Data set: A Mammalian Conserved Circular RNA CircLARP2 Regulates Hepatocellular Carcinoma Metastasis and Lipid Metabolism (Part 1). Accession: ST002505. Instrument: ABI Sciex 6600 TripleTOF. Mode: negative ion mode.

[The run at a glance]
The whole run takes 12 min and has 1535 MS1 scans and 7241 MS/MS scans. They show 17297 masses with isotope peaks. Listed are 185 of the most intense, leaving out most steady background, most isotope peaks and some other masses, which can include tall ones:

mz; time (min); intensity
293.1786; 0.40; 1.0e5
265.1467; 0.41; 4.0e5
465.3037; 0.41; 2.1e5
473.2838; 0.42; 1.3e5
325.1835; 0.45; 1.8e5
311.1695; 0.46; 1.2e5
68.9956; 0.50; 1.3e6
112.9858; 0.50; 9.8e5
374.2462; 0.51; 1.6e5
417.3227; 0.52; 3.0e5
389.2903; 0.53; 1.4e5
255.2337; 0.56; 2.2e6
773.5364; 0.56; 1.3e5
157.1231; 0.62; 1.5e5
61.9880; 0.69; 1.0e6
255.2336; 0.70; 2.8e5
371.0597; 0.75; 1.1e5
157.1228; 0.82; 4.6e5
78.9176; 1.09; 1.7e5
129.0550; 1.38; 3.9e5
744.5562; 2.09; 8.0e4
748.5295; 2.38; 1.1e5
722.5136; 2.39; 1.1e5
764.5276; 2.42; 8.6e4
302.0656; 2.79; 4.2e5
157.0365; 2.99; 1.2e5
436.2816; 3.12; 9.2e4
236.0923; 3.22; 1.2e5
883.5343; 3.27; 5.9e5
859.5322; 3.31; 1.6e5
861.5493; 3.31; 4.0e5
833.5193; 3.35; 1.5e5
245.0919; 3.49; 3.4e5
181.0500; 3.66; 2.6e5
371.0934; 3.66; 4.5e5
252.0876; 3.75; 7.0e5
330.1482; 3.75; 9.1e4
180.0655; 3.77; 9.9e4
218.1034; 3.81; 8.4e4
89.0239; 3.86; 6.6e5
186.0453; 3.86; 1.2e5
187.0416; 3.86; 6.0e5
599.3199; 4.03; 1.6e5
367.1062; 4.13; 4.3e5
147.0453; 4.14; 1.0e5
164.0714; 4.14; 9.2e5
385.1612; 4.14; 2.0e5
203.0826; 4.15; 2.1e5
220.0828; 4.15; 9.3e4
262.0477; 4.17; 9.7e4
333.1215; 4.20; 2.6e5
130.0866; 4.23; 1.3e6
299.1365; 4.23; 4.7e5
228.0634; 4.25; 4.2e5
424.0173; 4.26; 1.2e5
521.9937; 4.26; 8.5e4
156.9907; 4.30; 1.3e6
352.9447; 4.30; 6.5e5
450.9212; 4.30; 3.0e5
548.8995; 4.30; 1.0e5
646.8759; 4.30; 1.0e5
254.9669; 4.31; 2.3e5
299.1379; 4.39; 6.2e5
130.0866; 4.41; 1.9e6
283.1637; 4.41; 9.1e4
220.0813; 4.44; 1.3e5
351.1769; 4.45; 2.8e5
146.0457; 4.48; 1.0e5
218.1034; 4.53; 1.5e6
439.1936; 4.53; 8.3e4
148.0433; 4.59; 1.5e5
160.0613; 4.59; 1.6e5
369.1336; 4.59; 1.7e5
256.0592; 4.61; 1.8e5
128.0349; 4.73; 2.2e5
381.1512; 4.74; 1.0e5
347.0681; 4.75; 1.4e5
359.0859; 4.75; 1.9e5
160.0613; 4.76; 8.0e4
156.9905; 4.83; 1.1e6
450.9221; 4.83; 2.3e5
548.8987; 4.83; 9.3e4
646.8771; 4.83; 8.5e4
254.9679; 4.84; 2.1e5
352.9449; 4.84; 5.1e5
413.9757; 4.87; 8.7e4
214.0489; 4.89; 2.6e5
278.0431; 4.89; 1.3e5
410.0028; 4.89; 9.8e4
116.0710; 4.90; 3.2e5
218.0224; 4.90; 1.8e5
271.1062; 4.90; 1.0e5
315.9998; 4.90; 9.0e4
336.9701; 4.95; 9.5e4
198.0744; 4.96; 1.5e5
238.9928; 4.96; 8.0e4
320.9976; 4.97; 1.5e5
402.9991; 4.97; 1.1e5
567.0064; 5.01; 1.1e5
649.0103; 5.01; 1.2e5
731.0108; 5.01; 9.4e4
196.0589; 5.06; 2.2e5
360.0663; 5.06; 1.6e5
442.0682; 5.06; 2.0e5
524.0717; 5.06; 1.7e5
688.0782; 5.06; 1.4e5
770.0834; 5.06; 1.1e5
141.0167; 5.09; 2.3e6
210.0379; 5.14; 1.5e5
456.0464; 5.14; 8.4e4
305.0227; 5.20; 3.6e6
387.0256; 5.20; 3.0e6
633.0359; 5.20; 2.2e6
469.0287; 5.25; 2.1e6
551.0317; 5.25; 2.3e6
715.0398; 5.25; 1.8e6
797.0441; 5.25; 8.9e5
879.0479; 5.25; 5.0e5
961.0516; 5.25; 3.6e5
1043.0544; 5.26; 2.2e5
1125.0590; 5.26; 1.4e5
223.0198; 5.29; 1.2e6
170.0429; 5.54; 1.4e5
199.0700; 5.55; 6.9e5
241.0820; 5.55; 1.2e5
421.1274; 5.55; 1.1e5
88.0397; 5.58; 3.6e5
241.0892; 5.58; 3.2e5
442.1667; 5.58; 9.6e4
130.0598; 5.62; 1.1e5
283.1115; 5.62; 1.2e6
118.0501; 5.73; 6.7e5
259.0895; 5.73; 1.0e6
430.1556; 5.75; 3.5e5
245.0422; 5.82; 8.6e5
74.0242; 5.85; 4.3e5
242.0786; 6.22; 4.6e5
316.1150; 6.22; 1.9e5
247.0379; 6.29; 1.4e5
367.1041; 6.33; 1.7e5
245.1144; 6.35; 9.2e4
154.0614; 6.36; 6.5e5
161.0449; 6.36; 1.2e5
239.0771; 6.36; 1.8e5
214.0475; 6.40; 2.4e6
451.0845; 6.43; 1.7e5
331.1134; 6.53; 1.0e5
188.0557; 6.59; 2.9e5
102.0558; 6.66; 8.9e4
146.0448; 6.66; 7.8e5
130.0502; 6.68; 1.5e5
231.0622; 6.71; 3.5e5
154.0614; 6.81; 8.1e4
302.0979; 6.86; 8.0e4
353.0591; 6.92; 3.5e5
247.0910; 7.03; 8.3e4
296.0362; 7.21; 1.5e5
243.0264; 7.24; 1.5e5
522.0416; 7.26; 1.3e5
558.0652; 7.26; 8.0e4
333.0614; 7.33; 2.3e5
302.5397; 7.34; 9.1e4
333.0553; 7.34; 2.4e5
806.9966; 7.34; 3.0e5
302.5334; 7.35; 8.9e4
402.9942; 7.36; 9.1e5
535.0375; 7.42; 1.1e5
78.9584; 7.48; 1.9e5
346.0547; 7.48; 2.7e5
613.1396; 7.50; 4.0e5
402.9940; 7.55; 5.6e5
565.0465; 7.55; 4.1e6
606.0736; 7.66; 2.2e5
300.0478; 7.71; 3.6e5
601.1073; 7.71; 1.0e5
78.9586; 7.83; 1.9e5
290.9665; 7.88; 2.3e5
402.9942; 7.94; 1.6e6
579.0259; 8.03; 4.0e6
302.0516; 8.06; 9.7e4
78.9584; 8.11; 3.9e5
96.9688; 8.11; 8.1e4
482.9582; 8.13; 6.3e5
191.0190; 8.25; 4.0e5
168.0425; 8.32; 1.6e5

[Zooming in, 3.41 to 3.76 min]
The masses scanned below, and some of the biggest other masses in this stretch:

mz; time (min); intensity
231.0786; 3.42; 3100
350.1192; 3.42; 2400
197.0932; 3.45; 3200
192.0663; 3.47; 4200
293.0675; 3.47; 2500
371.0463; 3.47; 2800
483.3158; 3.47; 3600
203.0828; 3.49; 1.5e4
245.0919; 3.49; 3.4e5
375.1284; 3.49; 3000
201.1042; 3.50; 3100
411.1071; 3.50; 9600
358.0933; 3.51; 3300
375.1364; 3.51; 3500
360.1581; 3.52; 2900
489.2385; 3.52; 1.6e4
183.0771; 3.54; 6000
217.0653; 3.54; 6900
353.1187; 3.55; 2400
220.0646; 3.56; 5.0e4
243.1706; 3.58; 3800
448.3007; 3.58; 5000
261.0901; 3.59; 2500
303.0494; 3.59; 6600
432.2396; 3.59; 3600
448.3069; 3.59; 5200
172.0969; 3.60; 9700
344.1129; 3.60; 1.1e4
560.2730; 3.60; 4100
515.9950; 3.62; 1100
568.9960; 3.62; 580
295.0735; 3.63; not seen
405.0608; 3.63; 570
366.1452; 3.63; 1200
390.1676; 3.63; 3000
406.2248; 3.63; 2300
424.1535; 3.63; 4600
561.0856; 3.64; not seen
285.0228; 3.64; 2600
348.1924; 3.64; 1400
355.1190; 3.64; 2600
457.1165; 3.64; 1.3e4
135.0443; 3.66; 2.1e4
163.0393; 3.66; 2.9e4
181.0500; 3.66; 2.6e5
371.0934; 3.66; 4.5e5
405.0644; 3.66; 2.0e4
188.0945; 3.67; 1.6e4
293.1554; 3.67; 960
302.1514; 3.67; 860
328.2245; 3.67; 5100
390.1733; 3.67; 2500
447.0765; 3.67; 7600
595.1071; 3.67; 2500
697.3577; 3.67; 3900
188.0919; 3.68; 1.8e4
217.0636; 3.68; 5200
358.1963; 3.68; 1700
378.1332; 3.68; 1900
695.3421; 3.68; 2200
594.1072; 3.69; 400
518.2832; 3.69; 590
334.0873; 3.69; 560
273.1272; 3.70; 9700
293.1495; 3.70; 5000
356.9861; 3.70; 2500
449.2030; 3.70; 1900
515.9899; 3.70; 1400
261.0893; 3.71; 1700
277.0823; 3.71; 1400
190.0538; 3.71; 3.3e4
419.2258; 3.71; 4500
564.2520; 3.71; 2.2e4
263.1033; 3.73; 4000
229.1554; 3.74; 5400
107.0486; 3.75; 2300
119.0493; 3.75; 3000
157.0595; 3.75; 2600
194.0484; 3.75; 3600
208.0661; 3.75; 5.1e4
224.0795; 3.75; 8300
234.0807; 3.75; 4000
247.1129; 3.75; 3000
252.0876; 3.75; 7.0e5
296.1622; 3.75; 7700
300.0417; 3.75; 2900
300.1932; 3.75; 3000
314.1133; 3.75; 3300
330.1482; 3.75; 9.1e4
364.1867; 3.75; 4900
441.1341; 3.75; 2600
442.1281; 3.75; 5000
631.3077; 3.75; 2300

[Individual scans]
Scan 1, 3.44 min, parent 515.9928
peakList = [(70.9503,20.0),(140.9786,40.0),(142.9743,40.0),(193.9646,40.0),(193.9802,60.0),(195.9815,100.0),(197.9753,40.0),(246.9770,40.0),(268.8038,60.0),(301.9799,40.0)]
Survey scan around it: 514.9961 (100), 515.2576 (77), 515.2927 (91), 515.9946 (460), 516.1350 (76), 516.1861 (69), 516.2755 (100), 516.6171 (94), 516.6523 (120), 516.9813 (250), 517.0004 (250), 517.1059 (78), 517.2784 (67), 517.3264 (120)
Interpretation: Likely inorganic or metal-containing ion. (p = 0.65) The spectrum may be mixed.

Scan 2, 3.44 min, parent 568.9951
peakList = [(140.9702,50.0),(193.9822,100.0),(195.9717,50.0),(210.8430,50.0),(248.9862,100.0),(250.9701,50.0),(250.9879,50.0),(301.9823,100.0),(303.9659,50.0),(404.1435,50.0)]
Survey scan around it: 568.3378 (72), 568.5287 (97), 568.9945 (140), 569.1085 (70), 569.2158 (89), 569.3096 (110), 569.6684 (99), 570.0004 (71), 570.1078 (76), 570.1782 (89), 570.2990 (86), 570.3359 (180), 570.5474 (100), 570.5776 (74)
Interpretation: Likely inorganic or metal-containing ion. (p = 0.65) The spectrum may be mixed.

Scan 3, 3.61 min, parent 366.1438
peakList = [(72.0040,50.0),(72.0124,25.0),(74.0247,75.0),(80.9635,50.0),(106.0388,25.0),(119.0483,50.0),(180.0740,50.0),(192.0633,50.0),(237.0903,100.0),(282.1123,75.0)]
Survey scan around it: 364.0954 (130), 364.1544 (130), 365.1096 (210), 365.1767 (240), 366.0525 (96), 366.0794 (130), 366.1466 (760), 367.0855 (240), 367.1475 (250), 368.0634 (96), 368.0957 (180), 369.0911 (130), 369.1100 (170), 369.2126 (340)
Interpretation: Likely formula C20H21N3O4 ([M-H]-, ion C20H20N3O4-). (p = 0.71).
Peaks: 282.1123 C17H16NO3- (loss of C3H4N2O) | 74.0247 C2H4NO2-
Ranked candidates for C20H21N3O4 [M-H]-: 0.44 YW dipeptide, NC(Cc1ccc(O)cc1)C(=O)NC(Cc1c[nH]c2ccccc12)C(=O)O | 0.16 Tryptophyltyrosine, NC(Cc1c[nH]c2ccccc12)C(=O)NC(Cc1ccc(O)cc1)C(=O)O | 0.40 something else

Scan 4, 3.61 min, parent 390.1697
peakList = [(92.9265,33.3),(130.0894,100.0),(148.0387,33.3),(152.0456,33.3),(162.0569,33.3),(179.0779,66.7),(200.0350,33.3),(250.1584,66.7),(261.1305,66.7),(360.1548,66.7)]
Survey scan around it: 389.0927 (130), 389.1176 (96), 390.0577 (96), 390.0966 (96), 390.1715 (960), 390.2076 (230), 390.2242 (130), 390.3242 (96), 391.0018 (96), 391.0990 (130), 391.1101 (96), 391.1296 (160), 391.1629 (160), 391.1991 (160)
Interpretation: Best ion formula, uncertain: C16H28N3O6S-. This ion alone may not settle the call. (p = 0.74).
Peaks: 250.1584 C10H24N3O2S- | 162.0569 C9H8NO2- | 152.0456 C6H6N3O2-

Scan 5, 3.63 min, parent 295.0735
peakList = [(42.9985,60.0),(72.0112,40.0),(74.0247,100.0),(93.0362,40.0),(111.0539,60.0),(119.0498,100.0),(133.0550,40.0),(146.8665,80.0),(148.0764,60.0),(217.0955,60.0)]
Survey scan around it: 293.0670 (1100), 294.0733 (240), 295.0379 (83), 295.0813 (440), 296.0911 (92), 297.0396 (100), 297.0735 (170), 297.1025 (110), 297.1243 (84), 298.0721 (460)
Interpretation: By mass alone: 74.0247 C2H4NO2-. Often a marker: 74.0247 (glycinate); isomers are possible.

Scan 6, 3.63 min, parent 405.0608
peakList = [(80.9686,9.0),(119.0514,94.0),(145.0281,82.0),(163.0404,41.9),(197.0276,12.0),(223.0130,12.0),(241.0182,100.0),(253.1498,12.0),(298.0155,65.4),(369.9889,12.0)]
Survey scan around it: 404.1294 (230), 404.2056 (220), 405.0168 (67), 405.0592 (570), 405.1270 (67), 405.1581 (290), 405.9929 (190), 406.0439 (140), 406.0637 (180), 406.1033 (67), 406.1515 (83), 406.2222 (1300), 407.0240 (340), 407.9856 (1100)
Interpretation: Formula candidates: C14H17N2O10S-, score 0.68. Top candidate: [M-H]- of C14H18N2O10S. Under C14H17N2O10S-: assigned ions: 197.0276 C9H9O3S-, 163.0404 C9H7O3-, 145.0281 C9H5O2-, 119.0514 C8H7O-.

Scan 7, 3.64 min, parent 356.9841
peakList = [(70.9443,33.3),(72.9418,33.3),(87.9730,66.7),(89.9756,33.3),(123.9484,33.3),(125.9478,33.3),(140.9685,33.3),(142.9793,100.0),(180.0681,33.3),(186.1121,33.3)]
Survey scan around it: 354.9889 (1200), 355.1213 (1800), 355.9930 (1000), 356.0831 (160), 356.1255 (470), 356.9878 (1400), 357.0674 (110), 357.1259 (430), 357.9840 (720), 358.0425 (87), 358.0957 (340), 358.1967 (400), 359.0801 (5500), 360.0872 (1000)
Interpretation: Likely inorganic or metal-containing ion. (p = 0.65)

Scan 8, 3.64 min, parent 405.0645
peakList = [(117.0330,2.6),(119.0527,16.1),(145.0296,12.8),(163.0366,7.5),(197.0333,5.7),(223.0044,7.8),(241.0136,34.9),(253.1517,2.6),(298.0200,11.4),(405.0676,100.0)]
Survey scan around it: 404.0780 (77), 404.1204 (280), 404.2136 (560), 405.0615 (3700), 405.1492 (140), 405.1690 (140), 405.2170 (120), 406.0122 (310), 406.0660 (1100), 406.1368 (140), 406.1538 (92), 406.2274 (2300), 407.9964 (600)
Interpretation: No annotation.

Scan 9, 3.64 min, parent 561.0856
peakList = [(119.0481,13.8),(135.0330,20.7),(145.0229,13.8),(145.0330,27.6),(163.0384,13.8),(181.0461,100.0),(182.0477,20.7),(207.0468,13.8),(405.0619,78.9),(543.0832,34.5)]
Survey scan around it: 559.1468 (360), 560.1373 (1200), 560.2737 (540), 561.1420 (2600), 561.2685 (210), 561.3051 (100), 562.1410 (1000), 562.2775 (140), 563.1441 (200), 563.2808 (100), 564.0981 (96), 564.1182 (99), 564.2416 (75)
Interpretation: Unassigned.

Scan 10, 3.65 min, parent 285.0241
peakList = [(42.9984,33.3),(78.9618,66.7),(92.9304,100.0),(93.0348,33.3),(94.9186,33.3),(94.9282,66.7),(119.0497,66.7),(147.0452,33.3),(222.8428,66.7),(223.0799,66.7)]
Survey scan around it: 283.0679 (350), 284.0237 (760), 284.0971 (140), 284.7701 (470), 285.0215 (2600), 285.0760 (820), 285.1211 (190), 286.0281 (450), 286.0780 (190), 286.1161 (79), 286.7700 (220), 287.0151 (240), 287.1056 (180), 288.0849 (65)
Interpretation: Likely inorganic or metal-containing ion. This scan alone may not settle the call. (p = 0.78)

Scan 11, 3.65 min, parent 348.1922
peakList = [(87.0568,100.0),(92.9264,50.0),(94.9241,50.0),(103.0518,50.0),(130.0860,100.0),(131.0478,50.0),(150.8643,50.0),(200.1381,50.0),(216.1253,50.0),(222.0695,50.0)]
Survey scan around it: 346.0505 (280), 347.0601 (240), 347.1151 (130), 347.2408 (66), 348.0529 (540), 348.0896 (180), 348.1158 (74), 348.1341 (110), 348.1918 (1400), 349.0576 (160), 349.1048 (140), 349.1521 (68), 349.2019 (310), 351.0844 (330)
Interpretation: Best ion formula, uncertain: C18H26N3O4-. This scan alone may not settle the call. (p = 0.75).
Peaks: 216.1253 C10H18NO4- | 130.0860 C6H12NO2- | 103.0518 C3H7N2O2- | 87.0568 C3H7N2O-
Ranked candidates for C18H27N3O4 [M-H]-: 0.22 Ala-Phe-Leu, CC(C)CC(NC(=O)C(Cc1ccccc1)NC(=O)C(C)N)C(=O)O | 0.05 Ala-Phe-Ile, CCC(C)C(NC(=O)C(Cc1ccccc1)NC(=O)C(C)N)C(=O)O | 0.73 something else

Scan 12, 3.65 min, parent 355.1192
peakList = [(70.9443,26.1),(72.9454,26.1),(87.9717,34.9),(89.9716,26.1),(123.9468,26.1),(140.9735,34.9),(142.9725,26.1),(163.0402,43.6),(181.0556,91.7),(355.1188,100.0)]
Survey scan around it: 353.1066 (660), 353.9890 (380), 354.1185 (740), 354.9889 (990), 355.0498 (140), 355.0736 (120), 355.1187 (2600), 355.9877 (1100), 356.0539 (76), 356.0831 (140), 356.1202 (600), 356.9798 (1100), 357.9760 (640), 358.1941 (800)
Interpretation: Best ion formula, uncertain: C20H19O6-. This scan alone may not settle the call. Some main peaks are unassigned, so the spectrum may be mixed.

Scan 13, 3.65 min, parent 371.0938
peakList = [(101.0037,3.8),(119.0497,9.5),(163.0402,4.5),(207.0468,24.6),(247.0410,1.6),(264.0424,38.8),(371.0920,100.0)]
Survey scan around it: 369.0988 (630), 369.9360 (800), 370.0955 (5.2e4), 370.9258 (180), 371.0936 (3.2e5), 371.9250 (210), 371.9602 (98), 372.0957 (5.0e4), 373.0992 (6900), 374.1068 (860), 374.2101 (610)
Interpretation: Formula candidates: C20H16FO6-, score 0.24.

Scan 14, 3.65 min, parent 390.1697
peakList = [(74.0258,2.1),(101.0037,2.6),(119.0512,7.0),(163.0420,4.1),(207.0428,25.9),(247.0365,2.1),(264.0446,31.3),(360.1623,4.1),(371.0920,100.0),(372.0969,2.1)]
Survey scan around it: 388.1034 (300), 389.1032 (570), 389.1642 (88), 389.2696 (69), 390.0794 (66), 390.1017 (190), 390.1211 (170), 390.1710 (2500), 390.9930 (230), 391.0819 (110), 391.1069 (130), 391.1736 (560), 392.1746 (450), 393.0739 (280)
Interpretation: Best ion formula, uncertain: C16H28N3O6S-. This ion alone may not settle the call. Some main peaks are unassigned, so the spectrum may be mixed.

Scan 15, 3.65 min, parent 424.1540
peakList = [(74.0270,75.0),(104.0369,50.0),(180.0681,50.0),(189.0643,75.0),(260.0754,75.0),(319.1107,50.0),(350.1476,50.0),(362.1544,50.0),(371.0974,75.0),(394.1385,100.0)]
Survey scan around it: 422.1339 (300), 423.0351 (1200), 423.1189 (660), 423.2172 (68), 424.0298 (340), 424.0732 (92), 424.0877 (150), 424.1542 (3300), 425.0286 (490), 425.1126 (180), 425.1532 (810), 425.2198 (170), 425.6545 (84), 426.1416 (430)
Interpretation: Likely formula C19H27N3O6S ([M-H]-, ion C19H26N3O6S-). (p = 0.93). Likely class: Polypeptides. This scan alone may not settle the call.
Peaks: 362.1544 C18H24N3O3S- (loss of CH2O3) | 260.0754 C14H14NO2S-
Ranked candidates for C19H27N3O6S [M-H]-: 0.20 CSCCC(NC(C)=O)C(=O)NC(Cc1ccccc1)C(=O)NC(CO)C(=O)O (in silico) | 0.80 something else

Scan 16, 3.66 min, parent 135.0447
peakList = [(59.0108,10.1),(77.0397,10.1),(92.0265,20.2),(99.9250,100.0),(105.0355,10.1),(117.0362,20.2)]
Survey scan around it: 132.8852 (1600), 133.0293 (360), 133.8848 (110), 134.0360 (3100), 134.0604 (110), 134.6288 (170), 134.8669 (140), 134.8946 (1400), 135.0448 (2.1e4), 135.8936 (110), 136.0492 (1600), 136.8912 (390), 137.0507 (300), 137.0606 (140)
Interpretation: Best ion formula, uncertain: C8H7O2-. This scan alone may not settle the call.

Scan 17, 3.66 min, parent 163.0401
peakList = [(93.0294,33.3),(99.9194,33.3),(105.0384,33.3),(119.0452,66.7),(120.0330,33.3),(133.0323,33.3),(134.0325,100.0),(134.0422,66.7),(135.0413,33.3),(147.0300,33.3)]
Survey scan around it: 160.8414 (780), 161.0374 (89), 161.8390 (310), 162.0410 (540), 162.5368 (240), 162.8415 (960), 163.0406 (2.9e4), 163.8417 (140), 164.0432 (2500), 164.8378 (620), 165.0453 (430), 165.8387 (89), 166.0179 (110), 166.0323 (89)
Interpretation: Best ion formula, uncertain: C9H7O3-. Possibly formed in the source. Some main peaks are unassigned, so the spectrum may be mixed.

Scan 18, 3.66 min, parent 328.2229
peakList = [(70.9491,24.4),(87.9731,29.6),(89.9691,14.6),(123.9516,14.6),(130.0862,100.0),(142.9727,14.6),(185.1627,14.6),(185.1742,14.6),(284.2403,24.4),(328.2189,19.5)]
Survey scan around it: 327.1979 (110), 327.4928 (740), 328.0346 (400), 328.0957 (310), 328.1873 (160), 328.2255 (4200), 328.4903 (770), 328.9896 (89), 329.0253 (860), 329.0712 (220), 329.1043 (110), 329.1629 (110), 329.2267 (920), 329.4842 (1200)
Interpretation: Ion formula C16H30N3O4-; adduct and structure open. This scan alone may not settle the call.

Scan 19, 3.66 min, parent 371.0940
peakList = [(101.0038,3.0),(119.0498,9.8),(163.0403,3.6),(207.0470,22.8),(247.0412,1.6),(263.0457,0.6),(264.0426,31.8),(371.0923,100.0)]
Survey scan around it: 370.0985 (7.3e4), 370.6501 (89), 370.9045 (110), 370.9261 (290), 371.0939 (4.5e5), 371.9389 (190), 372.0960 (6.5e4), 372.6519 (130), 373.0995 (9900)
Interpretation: Formula candidates: C20H16FO6-, score 0.26.

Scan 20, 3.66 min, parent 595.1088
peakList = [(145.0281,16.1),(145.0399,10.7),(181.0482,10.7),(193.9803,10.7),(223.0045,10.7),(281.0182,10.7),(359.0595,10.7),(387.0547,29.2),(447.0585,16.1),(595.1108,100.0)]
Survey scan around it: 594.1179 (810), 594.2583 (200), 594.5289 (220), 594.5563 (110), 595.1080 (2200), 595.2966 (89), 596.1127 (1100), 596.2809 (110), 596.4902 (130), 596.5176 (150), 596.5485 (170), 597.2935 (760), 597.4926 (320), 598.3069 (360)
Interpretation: Best ion formula, uncertain: C29H23O14-. This ion alone may not settle the call.

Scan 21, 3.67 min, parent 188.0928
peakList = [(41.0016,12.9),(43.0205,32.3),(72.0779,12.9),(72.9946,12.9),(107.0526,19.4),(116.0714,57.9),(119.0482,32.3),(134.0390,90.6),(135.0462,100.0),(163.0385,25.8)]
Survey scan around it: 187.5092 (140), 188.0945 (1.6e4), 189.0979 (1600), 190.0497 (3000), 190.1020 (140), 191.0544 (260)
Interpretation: Best ion formula, uncertain: C8H14NO4-. Some main peaks are unassigned, so the spectrum may be mixed.

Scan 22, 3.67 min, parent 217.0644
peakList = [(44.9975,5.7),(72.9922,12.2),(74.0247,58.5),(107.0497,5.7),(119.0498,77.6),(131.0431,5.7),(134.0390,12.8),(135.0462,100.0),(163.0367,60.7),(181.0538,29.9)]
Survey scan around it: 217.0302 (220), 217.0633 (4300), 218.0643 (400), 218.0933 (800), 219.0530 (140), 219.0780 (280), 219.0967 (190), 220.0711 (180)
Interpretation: Likely formula C8H14N2O3S ([M-H]-, ion C8H13N2O3S-). (p = 0.91). Likely class: Carboxylic acids and derivatives. This scan alone may not settle the call.
Peaks: 135.0462 C8H7O2- | 119.0498 C8H7O- | 107.0497 C7H7O- | 74.0247 C2H4NO2- | 72.9922 C2HO3- | 44.9975 CHO2-
Ranked candidates for C8H14N2O3S [M-H]-: 0.13 CC1(C)SCNC1C(=O)NCC(=O)O (in silico) | 0.87 something else

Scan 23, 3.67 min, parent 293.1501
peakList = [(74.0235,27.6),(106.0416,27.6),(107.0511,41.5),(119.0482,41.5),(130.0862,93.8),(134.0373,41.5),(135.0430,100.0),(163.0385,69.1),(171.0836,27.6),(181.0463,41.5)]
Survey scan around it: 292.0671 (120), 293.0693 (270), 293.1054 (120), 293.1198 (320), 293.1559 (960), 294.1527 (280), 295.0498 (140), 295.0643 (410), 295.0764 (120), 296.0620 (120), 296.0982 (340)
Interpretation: Best ion formula, uncertain: C15H21N2O4-. (p = 0.79).
Peaks: 163.0385 C9H7O3- | 130.0862 C6H12NO2- | 107.0511 C7H7O- | 74.0235 C2H4NO2-
Ranked candidates for C15H22N2O4 [M-H]-: 0.16 H-Leu-Tyr-OH, CC(C)CC(N)C(=O)NC(Cc1ccc(O)cc1)C(=O)O | 0.11 H-Tyr-Leu-OH, CC(C)CC(NC(=O)C(N)Cc1ccc(O)cc1)C(=O)O | 0.08 H-Tyr-Ile-OH, CCC(C)C(NC(=O)C(N)Cc1ccc(O)cc1)C(=O)O | 0.04 CCCCC(NC(=O)C(N)Cc1ccc(O)cc1)C(=O)O | 0.04 Ile-Tyr, CCC(C)C(N)C(=O)NC(Cc1ccc(O)cc1)C(=O)O | 0.57 something else

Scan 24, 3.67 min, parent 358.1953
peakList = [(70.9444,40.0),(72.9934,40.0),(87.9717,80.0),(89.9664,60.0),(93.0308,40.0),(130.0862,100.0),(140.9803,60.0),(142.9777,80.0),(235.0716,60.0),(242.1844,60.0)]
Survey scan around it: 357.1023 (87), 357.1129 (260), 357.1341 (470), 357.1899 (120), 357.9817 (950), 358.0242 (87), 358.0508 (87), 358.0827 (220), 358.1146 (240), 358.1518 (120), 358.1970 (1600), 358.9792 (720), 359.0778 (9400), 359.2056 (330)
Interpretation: Best ion formula, uncertain: C16H28N3O6-. The call may need more than this one scan. Some main peaks are unassigned, so the spectrum may be mixed. The spectrum may be mixed.

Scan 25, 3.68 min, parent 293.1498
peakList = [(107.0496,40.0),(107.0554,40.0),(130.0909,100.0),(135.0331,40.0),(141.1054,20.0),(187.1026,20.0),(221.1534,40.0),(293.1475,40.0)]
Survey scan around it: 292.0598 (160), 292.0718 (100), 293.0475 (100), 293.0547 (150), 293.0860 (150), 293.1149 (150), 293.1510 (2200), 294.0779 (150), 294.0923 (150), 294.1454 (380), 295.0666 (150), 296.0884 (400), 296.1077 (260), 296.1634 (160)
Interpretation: Best ion formula, uncertain: C15H21N2O4-. This scan alone may not settle the call. Some main peaks are unassigned, so the spectrum may be mixed.

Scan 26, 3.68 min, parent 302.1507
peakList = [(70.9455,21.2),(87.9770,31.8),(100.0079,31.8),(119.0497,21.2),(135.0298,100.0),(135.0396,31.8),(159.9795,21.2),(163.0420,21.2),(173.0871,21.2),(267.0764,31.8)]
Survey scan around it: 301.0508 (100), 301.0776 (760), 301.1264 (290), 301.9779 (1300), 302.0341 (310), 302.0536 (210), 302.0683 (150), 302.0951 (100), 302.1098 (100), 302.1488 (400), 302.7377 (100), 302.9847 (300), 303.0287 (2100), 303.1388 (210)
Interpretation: Best ion formula, uncertain: C16H20N3O3-. Some main peaks are unassigned, so the spectrum may be mixed. The spectrum may be mixed.

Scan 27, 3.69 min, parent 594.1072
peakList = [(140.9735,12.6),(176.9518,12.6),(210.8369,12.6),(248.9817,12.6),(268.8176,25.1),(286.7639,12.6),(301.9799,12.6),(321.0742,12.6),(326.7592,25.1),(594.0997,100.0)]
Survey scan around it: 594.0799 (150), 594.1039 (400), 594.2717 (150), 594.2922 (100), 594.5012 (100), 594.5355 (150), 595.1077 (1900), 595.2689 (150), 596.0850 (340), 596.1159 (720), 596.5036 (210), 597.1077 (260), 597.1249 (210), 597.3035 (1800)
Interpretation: Likely inorganic or metal-containing ion. (p = 0.65) The spectrum may be mixed.

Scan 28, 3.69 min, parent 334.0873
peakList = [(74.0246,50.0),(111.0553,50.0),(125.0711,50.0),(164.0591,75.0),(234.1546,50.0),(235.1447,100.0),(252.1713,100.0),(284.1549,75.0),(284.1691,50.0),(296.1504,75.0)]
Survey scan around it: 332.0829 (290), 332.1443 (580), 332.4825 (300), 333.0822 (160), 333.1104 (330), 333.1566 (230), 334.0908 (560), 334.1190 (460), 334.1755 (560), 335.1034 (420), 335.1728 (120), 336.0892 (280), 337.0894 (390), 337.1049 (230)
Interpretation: By mass alone: 74.0246 C2H4NO2-. Often a marker: 74.0246 (glycinate); isomers are possible.

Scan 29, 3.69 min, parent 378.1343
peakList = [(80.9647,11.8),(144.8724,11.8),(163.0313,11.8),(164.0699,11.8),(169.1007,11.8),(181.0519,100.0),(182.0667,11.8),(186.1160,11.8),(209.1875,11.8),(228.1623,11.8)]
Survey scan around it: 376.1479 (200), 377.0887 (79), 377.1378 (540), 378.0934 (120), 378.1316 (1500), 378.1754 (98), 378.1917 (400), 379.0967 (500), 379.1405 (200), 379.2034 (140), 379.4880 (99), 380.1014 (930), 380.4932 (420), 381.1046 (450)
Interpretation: Best ion formula, uncertain: C22H20NO5-. This scan alone may not settle the call. (p = 0.72).
Peaks: 169.1007 C13H13-

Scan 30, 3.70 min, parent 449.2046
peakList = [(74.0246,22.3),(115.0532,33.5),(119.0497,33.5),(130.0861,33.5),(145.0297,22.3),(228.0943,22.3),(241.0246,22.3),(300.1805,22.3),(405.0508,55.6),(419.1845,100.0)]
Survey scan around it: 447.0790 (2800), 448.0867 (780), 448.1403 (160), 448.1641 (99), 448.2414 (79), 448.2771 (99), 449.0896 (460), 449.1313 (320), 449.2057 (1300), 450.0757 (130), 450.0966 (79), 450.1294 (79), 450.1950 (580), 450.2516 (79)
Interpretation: By mass alone: 74.0246 C2H4NO2-. Often a marker: 74.0246 (glycinate); isomers are possible.

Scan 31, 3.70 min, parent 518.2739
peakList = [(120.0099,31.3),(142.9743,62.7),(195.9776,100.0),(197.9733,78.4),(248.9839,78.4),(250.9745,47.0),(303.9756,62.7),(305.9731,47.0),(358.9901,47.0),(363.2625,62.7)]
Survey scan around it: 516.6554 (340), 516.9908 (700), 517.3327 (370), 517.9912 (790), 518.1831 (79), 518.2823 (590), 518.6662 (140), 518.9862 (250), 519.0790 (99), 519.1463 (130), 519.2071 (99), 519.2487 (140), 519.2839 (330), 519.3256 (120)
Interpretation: Formula candidates: C21H45NO11P-, score 0.16.

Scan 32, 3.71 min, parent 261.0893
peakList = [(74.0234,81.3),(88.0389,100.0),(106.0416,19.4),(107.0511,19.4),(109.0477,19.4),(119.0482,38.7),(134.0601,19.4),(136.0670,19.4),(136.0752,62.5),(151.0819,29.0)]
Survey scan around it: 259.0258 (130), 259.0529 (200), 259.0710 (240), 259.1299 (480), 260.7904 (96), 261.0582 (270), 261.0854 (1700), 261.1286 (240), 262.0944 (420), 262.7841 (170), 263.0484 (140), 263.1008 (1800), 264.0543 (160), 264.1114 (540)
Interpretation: By mass alone: 107.0511 C7H7O-, 74.0234 C2H4NO2-. Often a marker: 74.0234 (glycinate); isomers are possible.

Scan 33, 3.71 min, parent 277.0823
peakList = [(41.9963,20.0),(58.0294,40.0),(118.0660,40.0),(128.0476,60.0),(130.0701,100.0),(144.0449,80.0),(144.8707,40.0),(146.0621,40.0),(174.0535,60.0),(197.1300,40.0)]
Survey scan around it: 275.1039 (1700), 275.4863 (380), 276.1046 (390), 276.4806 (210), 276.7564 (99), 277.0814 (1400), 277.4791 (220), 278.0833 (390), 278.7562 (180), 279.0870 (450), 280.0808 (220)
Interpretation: Likely formula C13H14N2O5 ([M-H]-, ion C13H13N2O5-). This scan alone may not settle the call. (p = 0.82).
Peaks: 146.0621 C9H8NO- | 144.0449 C9H6NO- | 118.0660 C8H8N- | 58.0294 C2H4NO-
Ranked candidates for C13H14N2O5 [M-H]-: 0.05 2-acetamido-4-(2-formamidophenyl)-4-oxobutanoic acid, CC(=O)NC(CC(=O)c1ccccc1NC=O)C(=O)O (in silico) | 0.04 CC(=O)NC(CC1(O)C(=O)Nc2ccccc21)C(=O)O (in silico) | 0.03 CC(=O)N1C(C(=O)O)CC2(O)c3ccccc3NC12O | 0.88 something else

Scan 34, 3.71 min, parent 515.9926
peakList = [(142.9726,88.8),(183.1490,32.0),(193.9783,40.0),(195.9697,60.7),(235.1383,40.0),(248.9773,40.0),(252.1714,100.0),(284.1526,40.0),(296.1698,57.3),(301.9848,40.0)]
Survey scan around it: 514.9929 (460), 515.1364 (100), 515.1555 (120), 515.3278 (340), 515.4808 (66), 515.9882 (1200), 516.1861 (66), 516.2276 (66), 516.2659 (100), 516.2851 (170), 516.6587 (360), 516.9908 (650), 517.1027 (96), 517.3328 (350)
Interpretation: Unknown. The spectrum may be mixed.

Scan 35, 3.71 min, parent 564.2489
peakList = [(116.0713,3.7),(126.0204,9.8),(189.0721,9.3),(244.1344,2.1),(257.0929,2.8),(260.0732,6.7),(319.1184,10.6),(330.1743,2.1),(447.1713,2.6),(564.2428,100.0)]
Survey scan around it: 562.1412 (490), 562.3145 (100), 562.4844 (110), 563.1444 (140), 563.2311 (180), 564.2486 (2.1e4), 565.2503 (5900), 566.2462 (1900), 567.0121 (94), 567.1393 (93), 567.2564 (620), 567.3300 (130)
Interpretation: By mass alone: 126.0204 C5H4NO3-, 116.0713 C5H10NO2-.

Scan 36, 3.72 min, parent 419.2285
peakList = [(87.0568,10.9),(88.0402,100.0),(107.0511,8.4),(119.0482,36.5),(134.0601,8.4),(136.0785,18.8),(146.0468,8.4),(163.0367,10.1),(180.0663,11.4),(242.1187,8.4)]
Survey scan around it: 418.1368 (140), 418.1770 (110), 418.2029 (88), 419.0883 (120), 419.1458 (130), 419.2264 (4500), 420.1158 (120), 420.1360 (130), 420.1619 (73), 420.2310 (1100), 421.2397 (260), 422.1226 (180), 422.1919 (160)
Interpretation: Likely formula C21H32N4O5 ([M-H]-, ion C21H31N4O5-). This scan alone may not settle the call. (p = 0.89).
Peaks: 242.1187 C15H16NO2- | 180.0663 C9H10NO3- | 163.0367 C4H7N2O5- | 146.0468 C5H8NO4- | 134.0601 C8H8NO- | 107.0511 C7H7O- | 88.0402 C3H6NO2- | 87.0568 C3H7N2O-
Ranked candidates for C21H32N4O5 [M-H]-: 0.10 CC(C)CC(NC(=O)C(Cc1ccccc1)NC(=O)C(C)N)C(=O)NC(C)C(=O)O (in silico) | 0.04 CCC(C)C(NC(=O)C(Cc1ccccc1)NC(=O)C(C)N)C(=O)NC(C)C(=O)O (in silico) | 0.86 something else

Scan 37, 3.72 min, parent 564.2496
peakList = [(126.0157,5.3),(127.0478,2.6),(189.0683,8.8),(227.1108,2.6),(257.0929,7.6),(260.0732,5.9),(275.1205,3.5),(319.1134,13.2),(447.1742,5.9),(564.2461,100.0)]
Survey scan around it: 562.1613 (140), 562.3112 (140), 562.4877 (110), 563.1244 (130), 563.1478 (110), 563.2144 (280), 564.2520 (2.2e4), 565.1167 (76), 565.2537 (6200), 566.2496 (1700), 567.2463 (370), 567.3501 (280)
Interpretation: No annotation.

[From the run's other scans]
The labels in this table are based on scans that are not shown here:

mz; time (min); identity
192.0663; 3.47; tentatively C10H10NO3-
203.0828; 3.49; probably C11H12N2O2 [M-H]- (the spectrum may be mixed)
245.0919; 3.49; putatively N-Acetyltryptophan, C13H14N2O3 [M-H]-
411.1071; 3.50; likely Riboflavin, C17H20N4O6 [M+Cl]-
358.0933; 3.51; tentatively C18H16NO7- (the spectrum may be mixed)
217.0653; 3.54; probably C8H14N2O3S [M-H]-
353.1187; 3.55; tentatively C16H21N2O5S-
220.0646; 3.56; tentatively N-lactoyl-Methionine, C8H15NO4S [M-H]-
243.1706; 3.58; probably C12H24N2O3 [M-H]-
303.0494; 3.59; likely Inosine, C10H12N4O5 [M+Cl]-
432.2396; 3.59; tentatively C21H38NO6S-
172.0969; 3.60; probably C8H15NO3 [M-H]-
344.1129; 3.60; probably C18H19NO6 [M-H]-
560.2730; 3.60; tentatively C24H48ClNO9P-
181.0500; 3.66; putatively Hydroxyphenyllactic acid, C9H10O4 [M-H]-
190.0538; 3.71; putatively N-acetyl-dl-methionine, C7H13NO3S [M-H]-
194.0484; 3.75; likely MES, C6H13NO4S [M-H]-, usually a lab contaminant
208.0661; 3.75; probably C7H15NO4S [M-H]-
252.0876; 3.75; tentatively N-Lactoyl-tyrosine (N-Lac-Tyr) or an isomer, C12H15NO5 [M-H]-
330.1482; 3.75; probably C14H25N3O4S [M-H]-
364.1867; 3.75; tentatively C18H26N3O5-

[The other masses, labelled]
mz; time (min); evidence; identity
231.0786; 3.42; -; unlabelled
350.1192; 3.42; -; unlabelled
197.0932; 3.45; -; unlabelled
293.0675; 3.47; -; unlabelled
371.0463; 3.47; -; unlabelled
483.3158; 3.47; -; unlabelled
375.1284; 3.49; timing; probably [M-H]- of the molecule that gives 411.1071 (likely Riboflavin)
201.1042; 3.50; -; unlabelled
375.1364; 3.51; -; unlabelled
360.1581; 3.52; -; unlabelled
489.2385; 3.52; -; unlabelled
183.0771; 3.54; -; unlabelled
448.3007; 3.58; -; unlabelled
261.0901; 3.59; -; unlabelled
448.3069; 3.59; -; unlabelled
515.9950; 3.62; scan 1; probably an inorganic or metal-containing ion
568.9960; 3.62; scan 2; probably an inorganic or metal-containing ion
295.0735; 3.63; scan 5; unlabelled
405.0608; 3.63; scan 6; unlabelled
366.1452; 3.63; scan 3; probably C20H21N3O4 [M-H]-
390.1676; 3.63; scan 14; tentatively C16H28N3O6S- (the spectrum may be mixed)
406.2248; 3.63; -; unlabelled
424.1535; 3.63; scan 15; probably C19H27N3O6S [M-H]-
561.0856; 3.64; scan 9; unlabelled
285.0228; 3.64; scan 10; probably an inorganic or metal-containing ion
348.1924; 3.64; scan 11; tentatively C18H26N3O4-
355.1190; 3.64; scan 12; tentatively C20H19O6- (the spectrum may be mixed)
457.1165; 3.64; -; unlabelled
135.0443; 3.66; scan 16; tentatively C8H7O2-
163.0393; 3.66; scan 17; tentatively C9H7O3- (the spectrum may be mixed)
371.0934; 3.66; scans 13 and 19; unlabelled
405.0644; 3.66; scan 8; unlabelled
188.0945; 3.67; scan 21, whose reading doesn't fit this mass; unlabelled
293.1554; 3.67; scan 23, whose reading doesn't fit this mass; unlabelled
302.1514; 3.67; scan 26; tentatively C16H20N3O3- (the spectrum may be mixed)
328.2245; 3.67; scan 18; probably C16H30N3O4-
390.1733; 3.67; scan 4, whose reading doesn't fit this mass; unlabelled
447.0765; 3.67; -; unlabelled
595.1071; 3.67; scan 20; tentatively C29H23O14-
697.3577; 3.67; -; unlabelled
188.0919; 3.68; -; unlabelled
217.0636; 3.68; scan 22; probably C8H14N2O3S [M-H]-
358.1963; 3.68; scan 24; tentatively C16H28N3O6- (the spectrum may be mixed)
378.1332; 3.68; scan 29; tentatively C22H20NO5-
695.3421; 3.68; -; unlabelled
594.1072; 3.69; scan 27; probably an inorganic or metal-containing ion
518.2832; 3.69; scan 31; unlabelled
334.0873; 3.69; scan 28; unlabelled
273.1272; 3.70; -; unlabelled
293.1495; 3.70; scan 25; tentatively C15H21N2O4- (the spectrum may be mixed)
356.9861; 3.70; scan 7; probably an inorganic or metal-containing ion
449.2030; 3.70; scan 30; unlabelled
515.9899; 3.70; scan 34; unlabelled
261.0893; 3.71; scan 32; unlabelled
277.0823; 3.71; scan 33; probably C13H14N2O5 [M-H]-
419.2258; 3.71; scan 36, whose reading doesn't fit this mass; unlabelled
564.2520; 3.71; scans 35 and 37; unlabelled
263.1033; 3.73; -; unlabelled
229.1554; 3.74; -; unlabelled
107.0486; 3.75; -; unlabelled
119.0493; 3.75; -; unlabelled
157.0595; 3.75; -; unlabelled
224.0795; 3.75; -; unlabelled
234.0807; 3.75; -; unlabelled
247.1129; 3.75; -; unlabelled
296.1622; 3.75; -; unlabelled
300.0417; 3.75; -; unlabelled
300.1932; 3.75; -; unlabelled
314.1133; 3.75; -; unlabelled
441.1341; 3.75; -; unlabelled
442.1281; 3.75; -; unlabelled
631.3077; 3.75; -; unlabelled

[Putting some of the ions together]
- At 3.50 min, 2 masses probably come from one molecule, likely Riboflavin (C17H20N4O6): 411.1071 [M+Cl]- and 375.1284 [M-H]-.